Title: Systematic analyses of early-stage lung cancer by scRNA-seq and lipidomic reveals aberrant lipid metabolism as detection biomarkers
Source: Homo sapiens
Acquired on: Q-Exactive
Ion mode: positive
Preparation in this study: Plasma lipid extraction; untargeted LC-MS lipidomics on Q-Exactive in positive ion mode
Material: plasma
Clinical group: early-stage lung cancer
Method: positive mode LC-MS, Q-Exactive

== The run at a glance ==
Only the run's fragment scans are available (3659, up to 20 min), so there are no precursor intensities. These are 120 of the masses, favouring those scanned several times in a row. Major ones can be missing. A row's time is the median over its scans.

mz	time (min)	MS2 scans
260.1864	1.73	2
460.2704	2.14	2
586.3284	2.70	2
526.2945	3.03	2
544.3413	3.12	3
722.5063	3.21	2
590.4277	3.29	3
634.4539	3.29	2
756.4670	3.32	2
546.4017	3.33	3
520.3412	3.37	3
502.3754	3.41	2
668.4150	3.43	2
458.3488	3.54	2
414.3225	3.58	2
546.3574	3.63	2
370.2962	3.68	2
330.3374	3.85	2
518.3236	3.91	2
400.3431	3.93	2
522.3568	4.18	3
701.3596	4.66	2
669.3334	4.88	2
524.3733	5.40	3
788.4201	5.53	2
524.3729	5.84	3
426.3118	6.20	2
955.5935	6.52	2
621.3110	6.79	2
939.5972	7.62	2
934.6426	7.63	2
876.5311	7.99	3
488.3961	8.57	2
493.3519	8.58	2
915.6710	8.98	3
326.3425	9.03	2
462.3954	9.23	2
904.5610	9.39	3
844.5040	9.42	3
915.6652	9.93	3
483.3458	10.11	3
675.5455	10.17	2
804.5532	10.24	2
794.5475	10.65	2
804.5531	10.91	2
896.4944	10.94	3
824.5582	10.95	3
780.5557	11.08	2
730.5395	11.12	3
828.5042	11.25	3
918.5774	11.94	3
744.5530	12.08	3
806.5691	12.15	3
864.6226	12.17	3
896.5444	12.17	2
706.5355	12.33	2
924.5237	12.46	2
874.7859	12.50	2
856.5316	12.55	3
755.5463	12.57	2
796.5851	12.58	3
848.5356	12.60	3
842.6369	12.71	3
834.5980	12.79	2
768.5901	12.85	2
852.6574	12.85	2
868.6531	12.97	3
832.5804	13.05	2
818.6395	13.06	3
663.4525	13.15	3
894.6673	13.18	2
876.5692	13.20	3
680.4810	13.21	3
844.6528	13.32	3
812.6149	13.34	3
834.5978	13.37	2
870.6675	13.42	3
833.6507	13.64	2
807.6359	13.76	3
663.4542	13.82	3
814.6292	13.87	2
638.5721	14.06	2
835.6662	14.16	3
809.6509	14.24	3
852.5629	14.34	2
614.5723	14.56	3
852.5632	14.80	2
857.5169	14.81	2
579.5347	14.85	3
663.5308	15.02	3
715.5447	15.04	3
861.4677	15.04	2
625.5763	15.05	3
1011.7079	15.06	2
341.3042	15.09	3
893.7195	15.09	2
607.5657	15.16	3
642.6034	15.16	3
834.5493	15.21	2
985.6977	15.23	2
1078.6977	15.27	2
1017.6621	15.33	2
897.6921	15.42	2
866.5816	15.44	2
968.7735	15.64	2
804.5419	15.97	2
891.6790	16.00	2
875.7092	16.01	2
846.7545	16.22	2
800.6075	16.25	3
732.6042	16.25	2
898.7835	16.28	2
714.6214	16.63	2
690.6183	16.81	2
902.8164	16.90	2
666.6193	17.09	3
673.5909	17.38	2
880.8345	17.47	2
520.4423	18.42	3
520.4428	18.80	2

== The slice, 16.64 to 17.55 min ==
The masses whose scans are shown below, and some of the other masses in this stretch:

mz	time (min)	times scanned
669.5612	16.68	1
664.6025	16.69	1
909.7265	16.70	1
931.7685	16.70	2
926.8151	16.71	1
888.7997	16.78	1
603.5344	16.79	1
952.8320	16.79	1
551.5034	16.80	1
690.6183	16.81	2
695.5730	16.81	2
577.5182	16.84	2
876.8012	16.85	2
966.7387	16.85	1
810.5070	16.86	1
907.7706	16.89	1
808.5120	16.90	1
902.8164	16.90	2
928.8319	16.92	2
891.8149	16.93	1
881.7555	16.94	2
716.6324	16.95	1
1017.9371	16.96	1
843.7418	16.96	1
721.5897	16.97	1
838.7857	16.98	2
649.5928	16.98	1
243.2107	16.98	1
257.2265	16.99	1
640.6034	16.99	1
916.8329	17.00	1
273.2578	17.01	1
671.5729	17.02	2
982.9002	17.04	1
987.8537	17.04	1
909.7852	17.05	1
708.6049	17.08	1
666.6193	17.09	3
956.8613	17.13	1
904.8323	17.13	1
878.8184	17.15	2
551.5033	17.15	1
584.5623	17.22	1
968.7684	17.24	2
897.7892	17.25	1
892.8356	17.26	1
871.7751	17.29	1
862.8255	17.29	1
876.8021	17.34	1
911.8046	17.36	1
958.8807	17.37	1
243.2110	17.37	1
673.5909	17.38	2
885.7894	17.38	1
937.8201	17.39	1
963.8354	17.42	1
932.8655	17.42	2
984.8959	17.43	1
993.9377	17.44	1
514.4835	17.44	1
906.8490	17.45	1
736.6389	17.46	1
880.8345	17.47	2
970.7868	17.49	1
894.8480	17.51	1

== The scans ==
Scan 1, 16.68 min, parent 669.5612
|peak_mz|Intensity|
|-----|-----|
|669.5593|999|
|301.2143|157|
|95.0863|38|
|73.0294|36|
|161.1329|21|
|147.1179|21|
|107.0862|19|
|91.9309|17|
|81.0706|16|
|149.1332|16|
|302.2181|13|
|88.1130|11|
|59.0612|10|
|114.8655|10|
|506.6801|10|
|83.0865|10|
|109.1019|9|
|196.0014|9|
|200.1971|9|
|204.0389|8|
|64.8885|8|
Tentatively the lipid CE 18:3 (C45H74O2, [M+Na]+). Confidence 0.50.

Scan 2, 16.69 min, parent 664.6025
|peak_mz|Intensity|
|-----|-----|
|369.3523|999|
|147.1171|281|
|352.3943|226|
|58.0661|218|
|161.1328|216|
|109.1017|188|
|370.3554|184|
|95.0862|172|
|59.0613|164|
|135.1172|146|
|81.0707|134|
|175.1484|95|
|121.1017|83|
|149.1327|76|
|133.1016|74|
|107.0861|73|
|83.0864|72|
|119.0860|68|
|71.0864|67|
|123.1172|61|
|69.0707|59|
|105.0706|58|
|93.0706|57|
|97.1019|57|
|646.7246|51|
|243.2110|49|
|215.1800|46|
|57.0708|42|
Appears at about the same time as scan 1, and the two masses fit one molecule, C45H74O2, as [M+Na]+ there and [M+NH4]+ here. That would make the ion C45H78NO2+.

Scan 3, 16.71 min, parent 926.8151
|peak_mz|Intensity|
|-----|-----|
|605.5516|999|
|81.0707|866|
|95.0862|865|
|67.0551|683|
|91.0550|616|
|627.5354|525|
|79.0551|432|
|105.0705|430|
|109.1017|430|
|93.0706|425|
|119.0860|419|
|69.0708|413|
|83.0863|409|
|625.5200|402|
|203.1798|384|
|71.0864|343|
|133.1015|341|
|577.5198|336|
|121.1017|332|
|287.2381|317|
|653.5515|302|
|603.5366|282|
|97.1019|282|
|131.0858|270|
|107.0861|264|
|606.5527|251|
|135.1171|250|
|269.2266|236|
Ion formula C59H108NO6+; adduct and structure open. Confidence 1.00.

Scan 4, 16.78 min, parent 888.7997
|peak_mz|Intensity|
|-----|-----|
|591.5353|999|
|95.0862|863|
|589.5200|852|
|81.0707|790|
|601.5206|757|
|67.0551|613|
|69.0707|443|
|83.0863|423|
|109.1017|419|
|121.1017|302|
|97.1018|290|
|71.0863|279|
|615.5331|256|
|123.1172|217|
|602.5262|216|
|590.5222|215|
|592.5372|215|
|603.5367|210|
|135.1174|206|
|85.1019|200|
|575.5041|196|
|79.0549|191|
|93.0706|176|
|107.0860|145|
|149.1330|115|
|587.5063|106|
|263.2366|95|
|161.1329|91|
Ion formula C56H106NO6+; adduct and structure open. Confidence 1.00. Class: Glycerolipids.

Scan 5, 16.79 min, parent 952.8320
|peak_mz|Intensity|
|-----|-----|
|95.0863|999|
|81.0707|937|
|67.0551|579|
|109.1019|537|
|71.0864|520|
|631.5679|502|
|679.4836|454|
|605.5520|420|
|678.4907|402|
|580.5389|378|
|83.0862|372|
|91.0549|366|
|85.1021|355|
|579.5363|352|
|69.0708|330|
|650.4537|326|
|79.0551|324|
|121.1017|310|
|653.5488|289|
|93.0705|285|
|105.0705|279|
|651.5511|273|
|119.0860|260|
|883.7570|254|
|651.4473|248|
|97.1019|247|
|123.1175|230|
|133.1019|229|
Ion formula C61H110NO6+; adduct and structure open. Confidence 0.97.

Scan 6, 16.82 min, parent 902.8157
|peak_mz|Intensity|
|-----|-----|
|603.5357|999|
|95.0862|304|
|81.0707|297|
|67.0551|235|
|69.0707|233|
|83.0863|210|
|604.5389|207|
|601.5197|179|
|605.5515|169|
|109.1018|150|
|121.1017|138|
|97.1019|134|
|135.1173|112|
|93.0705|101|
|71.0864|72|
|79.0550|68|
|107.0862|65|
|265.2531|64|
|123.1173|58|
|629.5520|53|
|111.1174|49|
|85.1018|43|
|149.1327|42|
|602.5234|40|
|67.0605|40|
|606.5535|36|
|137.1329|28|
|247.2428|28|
Level 3: TG 54:3 | C57H104O6 | [M+NH4]+.

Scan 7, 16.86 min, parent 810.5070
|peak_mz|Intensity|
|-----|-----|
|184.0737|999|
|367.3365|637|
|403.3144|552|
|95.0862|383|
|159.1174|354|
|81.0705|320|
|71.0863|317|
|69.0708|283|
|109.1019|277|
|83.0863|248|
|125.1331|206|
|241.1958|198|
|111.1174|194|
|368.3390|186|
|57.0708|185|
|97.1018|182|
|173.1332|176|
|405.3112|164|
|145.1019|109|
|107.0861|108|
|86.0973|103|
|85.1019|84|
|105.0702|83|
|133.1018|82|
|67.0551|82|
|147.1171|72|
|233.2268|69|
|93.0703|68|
Formula only (level 4): ion C47H73NO8P+; adduct uncertain.

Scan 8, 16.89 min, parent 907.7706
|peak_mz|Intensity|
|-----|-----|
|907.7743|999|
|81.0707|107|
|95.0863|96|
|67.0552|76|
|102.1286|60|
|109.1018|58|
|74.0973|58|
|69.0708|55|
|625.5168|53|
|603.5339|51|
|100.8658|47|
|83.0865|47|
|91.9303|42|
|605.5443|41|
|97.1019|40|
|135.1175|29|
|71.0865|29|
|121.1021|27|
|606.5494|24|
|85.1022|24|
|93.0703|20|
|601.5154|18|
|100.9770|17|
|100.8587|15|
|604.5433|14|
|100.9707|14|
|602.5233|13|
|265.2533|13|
Comes out with scan 6, and the two masses fit one molecule, C57H104O6, as [M+NH4]+ there and [M+Na]+ here. That would make the ion C57H104NaO6+.

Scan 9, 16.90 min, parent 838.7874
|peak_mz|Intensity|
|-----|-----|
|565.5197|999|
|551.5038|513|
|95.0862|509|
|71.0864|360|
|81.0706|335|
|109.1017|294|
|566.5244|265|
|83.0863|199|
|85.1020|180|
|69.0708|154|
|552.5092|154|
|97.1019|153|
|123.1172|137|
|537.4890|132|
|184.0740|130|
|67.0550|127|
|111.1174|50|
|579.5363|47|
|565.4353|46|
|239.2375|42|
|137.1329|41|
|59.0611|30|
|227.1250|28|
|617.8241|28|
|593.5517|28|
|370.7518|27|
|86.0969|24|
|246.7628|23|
Level 3: TG 49:0 | C52H100O6 | [M+NH4]+.

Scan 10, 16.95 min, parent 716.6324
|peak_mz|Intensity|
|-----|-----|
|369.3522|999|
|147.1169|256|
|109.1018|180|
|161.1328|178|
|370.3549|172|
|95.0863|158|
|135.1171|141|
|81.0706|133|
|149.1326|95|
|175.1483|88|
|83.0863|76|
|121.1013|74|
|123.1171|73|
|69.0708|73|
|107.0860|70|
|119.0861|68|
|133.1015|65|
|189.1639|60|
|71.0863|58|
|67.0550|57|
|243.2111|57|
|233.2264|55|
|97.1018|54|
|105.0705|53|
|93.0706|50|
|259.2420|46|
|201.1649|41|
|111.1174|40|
Fragments are those of a cholesteryl ester. Mass fits CE 22:5, C49H78O2, as [M+NH4]+.

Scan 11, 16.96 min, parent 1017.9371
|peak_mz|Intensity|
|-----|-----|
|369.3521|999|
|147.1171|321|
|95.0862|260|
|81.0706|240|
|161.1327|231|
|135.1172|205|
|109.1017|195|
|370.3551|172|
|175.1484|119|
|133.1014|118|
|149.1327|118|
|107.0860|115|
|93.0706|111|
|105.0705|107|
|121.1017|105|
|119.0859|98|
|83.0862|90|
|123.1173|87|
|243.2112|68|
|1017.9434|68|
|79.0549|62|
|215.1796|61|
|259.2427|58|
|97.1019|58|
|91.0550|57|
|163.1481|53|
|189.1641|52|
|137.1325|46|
By mass alone: 135.1172 C10H15+, 109.1017 C8H13+, 107.0860 C8H11+, 95.0862 C7H11+, 81.0706 C6H9+.

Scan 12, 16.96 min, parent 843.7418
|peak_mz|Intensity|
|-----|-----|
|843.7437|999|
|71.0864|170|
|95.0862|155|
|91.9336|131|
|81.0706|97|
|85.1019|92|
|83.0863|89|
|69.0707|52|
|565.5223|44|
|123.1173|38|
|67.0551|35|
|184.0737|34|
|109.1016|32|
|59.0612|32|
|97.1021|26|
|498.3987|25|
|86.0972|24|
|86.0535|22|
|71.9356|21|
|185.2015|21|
Elutes with scan 9, and together they fit one molecule, C52H100O6, as [M+NH4]+ there and [M+Na]+ here. Without that clue: By mass alone: 95.0862 C7H11+, 85.1019 C6H13+, 83.0863 C6H11+, 81.0706 C6H9+, 71.0864 C5H11+.

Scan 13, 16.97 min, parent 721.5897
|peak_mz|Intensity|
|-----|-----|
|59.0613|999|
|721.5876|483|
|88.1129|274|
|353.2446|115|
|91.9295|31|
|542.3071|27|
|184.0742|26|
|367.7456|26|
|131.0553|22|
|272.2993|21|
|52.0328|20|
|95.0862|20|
Elutes with scan 10, and the two masses fit one molecule, C49H78O2, as [M+NH4]+ there and [M+Na]+ here. The ion is then C49H78NaO2+.

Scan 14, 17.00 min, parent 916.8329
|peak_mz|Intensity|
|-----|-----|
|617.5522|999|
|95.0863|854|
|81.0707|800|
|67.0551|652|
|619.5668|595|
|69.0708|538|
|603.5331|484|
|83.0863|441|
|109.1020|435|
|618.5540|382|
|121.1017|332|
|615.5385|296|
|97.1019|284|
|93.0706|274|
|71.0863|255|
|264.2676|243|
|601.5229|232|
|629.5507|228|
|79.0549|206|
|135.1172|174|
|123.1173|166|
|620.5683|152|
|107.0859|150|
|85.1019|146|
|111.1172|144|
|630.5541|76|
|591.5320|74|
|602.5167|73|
Ion formula C58H110NO6+; adduct and structure open. Confidence 1.00.

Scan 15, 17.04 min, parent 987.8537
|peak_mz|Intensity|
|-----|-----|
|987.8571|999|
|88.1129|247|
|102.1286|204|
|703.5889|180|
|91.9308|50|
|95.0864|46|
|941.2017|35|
Ion formula probably C60H116NaO8+. This ion alone may not settle the call.

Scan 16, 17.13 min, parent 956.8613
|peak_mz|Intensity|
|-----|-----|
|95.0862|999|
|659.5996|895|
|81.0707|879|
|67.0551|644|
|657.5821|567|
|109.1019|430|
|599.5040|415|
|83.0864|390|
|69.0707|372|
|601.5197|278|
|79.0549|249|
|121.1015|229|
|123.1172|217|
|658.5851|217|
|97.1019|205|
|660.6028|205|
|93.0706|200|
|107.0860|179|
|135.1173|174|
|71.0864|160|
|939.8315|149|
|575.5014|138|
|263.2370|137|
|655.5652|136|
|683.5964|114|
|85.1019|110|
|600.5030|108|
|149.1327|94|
Ion formula C61H114NO6+; adduct and structure open. Confidence 1.00.

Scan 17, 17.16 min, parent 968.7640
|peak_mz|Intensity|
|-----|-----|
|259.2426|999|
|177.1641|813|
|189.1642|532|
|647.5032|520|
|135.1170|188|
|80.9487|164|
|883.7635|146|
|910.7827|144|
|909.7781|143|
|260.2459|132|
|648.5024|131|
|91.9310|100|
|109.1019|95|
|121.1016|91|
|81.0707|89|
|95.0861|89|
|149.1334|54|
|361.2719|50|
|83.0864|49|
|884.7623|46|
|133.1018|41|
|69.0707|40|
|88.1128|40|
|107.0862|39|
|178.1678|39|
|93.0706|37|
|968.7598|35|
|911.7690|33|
C63H102NO6+; most likely C63H98O6 as [M+NH4]+. No structure assigned. Confidence 0.96.
Chance of each structure for C63H98O6 [M+NH4]+: 0.49 CC(C)C1C=C2CCC3C(C)(C(=O)OCC(COC(=O)C4(C)CCCC5(C)C6CCC(C(C)C)C=C6CCC45)OC(=O)C4(C)CCCC5(C)C6CCC(C(C)C)C=C6CCC45)CCCC3(C)C2CC1; 0.11 CC(C)C1C=C2CCC3C(C)(C(=O)OC(COC(=O)C4(C)CCCC5C4CCC4=CC(C(C)C)CCC45C)COC(=O)C4(C)CCCC5C4CCC4=CC(C(C)C)CCC45C)CCCC3(C)C2CC1; 0.40 something else

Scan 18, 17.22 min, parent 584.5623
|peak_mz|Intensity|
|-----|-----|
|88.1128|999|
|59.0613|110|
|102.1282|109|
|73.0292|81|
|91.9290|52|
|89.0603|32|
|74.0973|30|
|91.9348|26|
By mass alone: 102.1282 C6H16N+, 88.1128 C5H14N+, 73.0292 C3H5O2+. Tentative formulas, best first: C36H74NO4+ 0.72.

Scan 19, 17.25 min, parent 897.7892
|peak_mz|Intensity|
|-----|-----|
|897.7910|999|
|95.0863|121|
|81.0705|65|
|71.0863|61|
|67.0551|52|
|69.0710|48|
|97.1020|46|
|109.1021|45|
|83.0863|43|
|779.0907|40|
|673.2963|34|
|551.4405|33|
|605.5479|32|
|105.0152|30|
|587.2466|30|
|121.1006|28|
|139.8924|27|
Ion formula probably C56H106NaO6+.

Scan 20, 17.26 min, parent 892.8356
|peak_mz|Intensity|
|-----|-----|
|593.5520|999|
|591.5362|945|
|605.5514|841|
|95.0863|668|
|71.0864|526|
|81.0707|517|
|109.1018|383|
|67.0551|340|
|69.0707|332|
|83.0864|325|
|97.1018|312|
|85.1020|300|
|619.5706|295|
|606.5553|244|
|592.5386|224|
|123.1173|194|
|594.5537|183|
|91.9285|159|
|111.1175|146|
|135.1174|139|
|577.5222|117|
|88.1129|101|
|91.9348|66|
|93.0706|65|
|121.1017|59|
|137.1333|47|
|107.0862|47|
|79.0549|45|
Ion formula C56H110NO6+; adduct and structure open. Confidence 1.00.

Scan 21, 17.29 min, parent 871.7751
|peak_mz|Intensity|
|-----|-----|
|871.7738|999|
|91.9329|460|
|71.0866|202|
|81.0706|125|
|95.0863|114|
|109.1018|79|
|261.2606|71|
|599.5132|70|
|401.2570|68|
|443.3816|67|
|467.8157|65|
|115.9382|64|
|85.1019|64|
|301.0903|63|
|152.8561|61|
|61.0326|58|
Ion formula C54H104NaO6+; adduct and structure open. This scan alone may not settle the call.

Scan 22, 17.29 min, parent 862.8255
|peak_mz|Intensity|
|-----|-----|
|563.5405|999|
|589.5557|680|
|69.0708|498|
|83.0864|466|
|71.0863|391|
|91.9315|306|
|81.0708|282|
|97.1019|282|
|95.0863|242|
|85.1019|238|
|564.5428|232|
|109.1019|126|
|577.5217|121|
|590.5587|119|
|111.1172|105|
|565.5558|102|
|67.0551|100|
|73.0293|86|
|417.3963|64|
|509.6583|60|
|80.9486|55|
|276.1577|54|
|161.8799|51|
Ion formula C55H108NO5+; adduct and structure open. Confidence 1.00.

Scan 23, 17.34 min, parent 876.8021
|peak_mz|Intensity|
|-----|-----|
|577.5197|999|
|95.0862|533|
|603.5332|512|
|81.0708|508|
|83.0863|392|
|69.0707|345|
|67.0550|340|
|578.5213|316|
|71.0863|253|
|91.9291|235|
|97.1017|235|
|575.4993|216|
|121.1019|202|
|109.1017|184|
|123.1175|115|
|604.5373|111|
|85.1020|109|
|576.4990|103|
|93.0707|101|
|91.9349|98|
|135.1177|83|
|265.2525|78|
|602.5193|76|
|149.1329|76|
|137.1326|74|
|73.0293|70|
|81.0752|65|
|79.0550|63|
Ion formula C55H106NO6+; adduct and structure open. Confidence 1.00. Class: Glycerolipids.

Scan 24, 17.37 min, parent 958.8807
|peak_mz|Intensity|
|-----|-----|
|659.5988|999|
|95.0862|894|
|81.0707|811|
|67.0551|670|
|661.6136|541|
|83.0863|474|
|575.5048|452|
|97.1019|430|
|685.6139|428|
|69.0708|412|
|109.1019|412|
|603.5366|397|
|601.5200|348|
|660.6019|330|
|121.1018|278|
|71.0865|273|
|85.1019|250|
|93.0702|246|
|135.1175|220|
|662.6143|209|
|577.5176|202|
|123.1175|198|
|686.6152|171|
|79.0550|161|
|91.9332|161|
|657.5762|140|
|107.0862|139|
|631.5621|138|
Ion formula C61H116NO6+; adduct and structure open. Confidence 0.99.

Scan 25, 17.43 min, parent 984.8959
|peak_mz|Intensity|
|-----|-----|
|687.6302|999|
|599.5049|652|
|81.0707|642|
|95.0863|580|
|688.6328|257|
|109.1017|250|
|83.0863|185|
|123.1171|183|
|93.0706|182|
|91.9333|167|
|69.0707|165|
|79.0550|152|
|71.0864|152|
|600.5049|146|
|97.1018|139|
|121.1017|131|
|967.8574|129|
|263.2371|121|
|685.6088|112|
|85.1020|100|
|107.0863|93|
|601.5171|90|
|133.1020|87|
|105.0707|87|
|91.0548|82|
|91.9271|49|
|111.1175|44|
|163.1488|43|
Ion formula C63H118NO6+; adduct and structure open. Confidence 1.00. Class: Glycerolipids.

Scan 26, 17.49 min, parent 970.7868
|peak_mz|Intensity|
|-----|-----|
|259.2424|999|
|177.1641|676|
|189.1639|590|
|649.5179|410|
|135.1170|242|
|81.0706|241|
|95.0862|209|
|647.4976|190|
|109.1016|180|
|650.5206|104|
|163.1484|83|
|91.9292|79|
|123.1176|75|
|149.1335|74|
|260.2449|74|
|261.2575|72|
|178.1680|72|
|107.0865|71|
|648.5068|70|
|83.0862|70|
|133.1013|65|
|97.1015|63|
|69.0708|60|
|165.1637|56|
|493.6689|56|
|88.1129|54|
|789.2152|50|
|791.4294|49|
C63H104NO6+; most likely C63H100O6 as [M+NH4]+. No structure assigned. Confidence 0.76.

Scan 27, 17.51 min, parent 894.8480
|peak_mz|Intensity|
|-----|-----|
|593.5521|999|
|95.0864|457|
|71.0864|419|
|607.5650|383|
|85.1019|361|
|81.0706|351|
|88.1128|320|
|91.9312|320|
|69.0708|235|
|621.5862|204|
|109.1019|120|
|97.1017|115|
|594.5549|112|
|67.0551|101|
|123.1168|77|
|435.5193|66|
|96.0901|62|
Ion formula C56H112NO6+; adduct and structure open. Confidence 1.00.

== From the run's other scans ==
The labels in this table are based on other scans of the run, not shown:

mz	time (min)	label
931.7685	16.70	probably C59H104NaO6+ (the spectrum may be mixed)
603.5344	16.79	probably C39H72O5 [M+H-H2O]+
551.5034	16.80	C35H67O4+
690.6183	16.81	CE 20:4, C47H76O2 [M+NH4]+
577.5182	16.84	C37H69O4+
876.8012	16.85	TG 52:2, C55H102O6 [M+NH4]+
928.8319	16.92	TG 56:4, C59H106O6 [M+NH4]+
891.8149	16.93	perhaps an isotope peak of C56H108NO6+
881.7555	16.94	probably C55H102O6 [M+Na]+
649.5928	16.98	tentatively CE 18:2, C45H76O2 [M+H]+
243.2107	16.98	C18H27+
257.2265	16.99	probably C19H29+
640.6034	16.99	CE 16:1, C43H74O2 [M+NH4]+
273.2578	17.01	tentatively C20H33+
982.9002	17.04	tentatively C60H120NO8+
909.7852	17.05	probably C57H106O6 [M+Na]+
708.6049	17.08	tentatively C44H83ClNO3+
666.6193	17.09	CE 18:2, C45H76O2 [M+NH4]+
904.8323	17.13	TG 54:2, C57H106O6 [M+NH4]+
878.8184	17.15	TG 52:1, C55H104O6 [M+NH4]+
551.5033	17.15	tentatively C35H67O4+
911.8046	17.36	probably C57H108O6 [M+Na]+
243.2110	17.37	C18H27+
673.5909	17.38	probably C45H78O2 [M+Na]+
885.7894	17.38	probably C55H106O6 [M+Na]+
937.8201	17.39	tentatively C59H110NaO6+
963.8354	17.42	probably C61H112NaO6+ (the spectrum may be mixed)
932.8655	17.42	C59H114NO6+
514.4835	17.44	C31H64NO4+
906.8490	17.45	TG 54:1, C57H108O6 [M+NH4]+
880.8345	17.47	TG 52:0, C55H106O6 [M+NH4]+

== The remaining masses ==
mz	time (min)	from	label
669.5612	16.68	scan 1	tentatively CE 18:3, C45H74O2 [M+Na]+
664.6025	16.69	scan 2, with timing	probably [M+NH4]+ of the molecule that gives 669.5612 (tentatively CE 18:3)
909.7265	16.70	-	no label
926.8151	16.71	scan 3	C59H108NO6+
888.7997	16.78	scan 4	C56H106NO6+
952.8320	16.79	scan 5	C61H110NO6+
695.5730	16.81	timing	probably [M+Na]+ of the molecule that gives 690.6183 (CE 20:4)
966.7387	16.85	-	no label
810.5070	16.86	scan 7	C47H73NO8P+
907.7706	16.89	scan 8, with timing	probably [M+Na]+ of the molecule that gives 902.8164 (TG 54:3)
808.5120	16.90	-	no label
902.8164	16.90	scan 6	TG 54:3, C57H104O6 [M+NH4]+
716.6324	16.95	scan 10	CE 22:5, C49H78O2 [M+NH4]+
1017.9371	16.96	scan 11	no label
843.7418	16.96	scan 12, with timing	probably [M+Na]+ of the molecule that gives 838.7857 (TG 49:0)
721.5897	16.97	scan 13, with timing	probably [M+Na]+ of the molecule that gives 716.6324 (CE 22:5)
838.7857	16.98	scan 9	TG 49:0, C52H100O6 [M+NH4]+
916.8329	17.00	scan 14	C58H110NO6+
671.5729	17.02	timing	probably [M+Na]+ of the molecule that gives 666.6193 (CE 18:2)
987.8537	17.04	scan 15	tentatively C60H116NaO8+
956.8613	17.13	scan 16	C61H114NO6+
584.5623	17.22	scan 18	no label
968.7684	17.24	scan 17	probably C63H98O6 [M+NH4]+
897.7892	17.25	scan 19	tentatively C56H106NaO6+
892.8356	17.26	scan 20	C56H110NO6+
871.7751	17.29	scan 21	probably C54H104NaO6+
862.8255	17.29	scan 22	C55H108NO5+
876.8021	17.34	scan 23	C55H106NO6+
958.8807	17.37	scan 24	C61H116NO6+
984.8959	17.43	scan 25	C63H118NO6+
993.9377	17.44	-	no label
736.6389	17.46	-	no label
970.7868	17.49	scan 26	probably C63H100O6 [M+NH4]+
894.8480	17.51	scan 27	C56H112NO6+

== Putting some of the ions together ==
- At 16.68 min, 2 masses probably come from one molecule, tentatively CE 18:3 (C45H74O2): 669.5612 [M+Na]+ and 664.6025 [M+NH4]+.
- At 16.81 min, 2 masses probably come from one molecule, CE 20:4 (C47H76O2): 690.6183 [M+NH4]+ and 695.5730 [M+Na]+.
- At 16.90 min, 2 masses probably come from one molecule, TG 54:3 (C57H104O6): 902.8164 [M+NH4]+ and 907.7706 [M+Na]+.
- At 16.95 min, 2 masses probably come from one molecule, CE 22:5 (C49H78O2): 716.6324 [M+NH4]+ and 721.5897 [M+Na]+.
- At 16.98 min, 2 masses probably come from one molecule, TG 49:0 (C52H100O6): 838.7857 [M+NH4]+ and 843.7418 [M+Na]+.
- At 17.09 min, 2 masses probably come from one molecule, CE 18:2 (C45H76O2): 666.6193 [M+NH4]+ and 671.5729 [M+Na]+.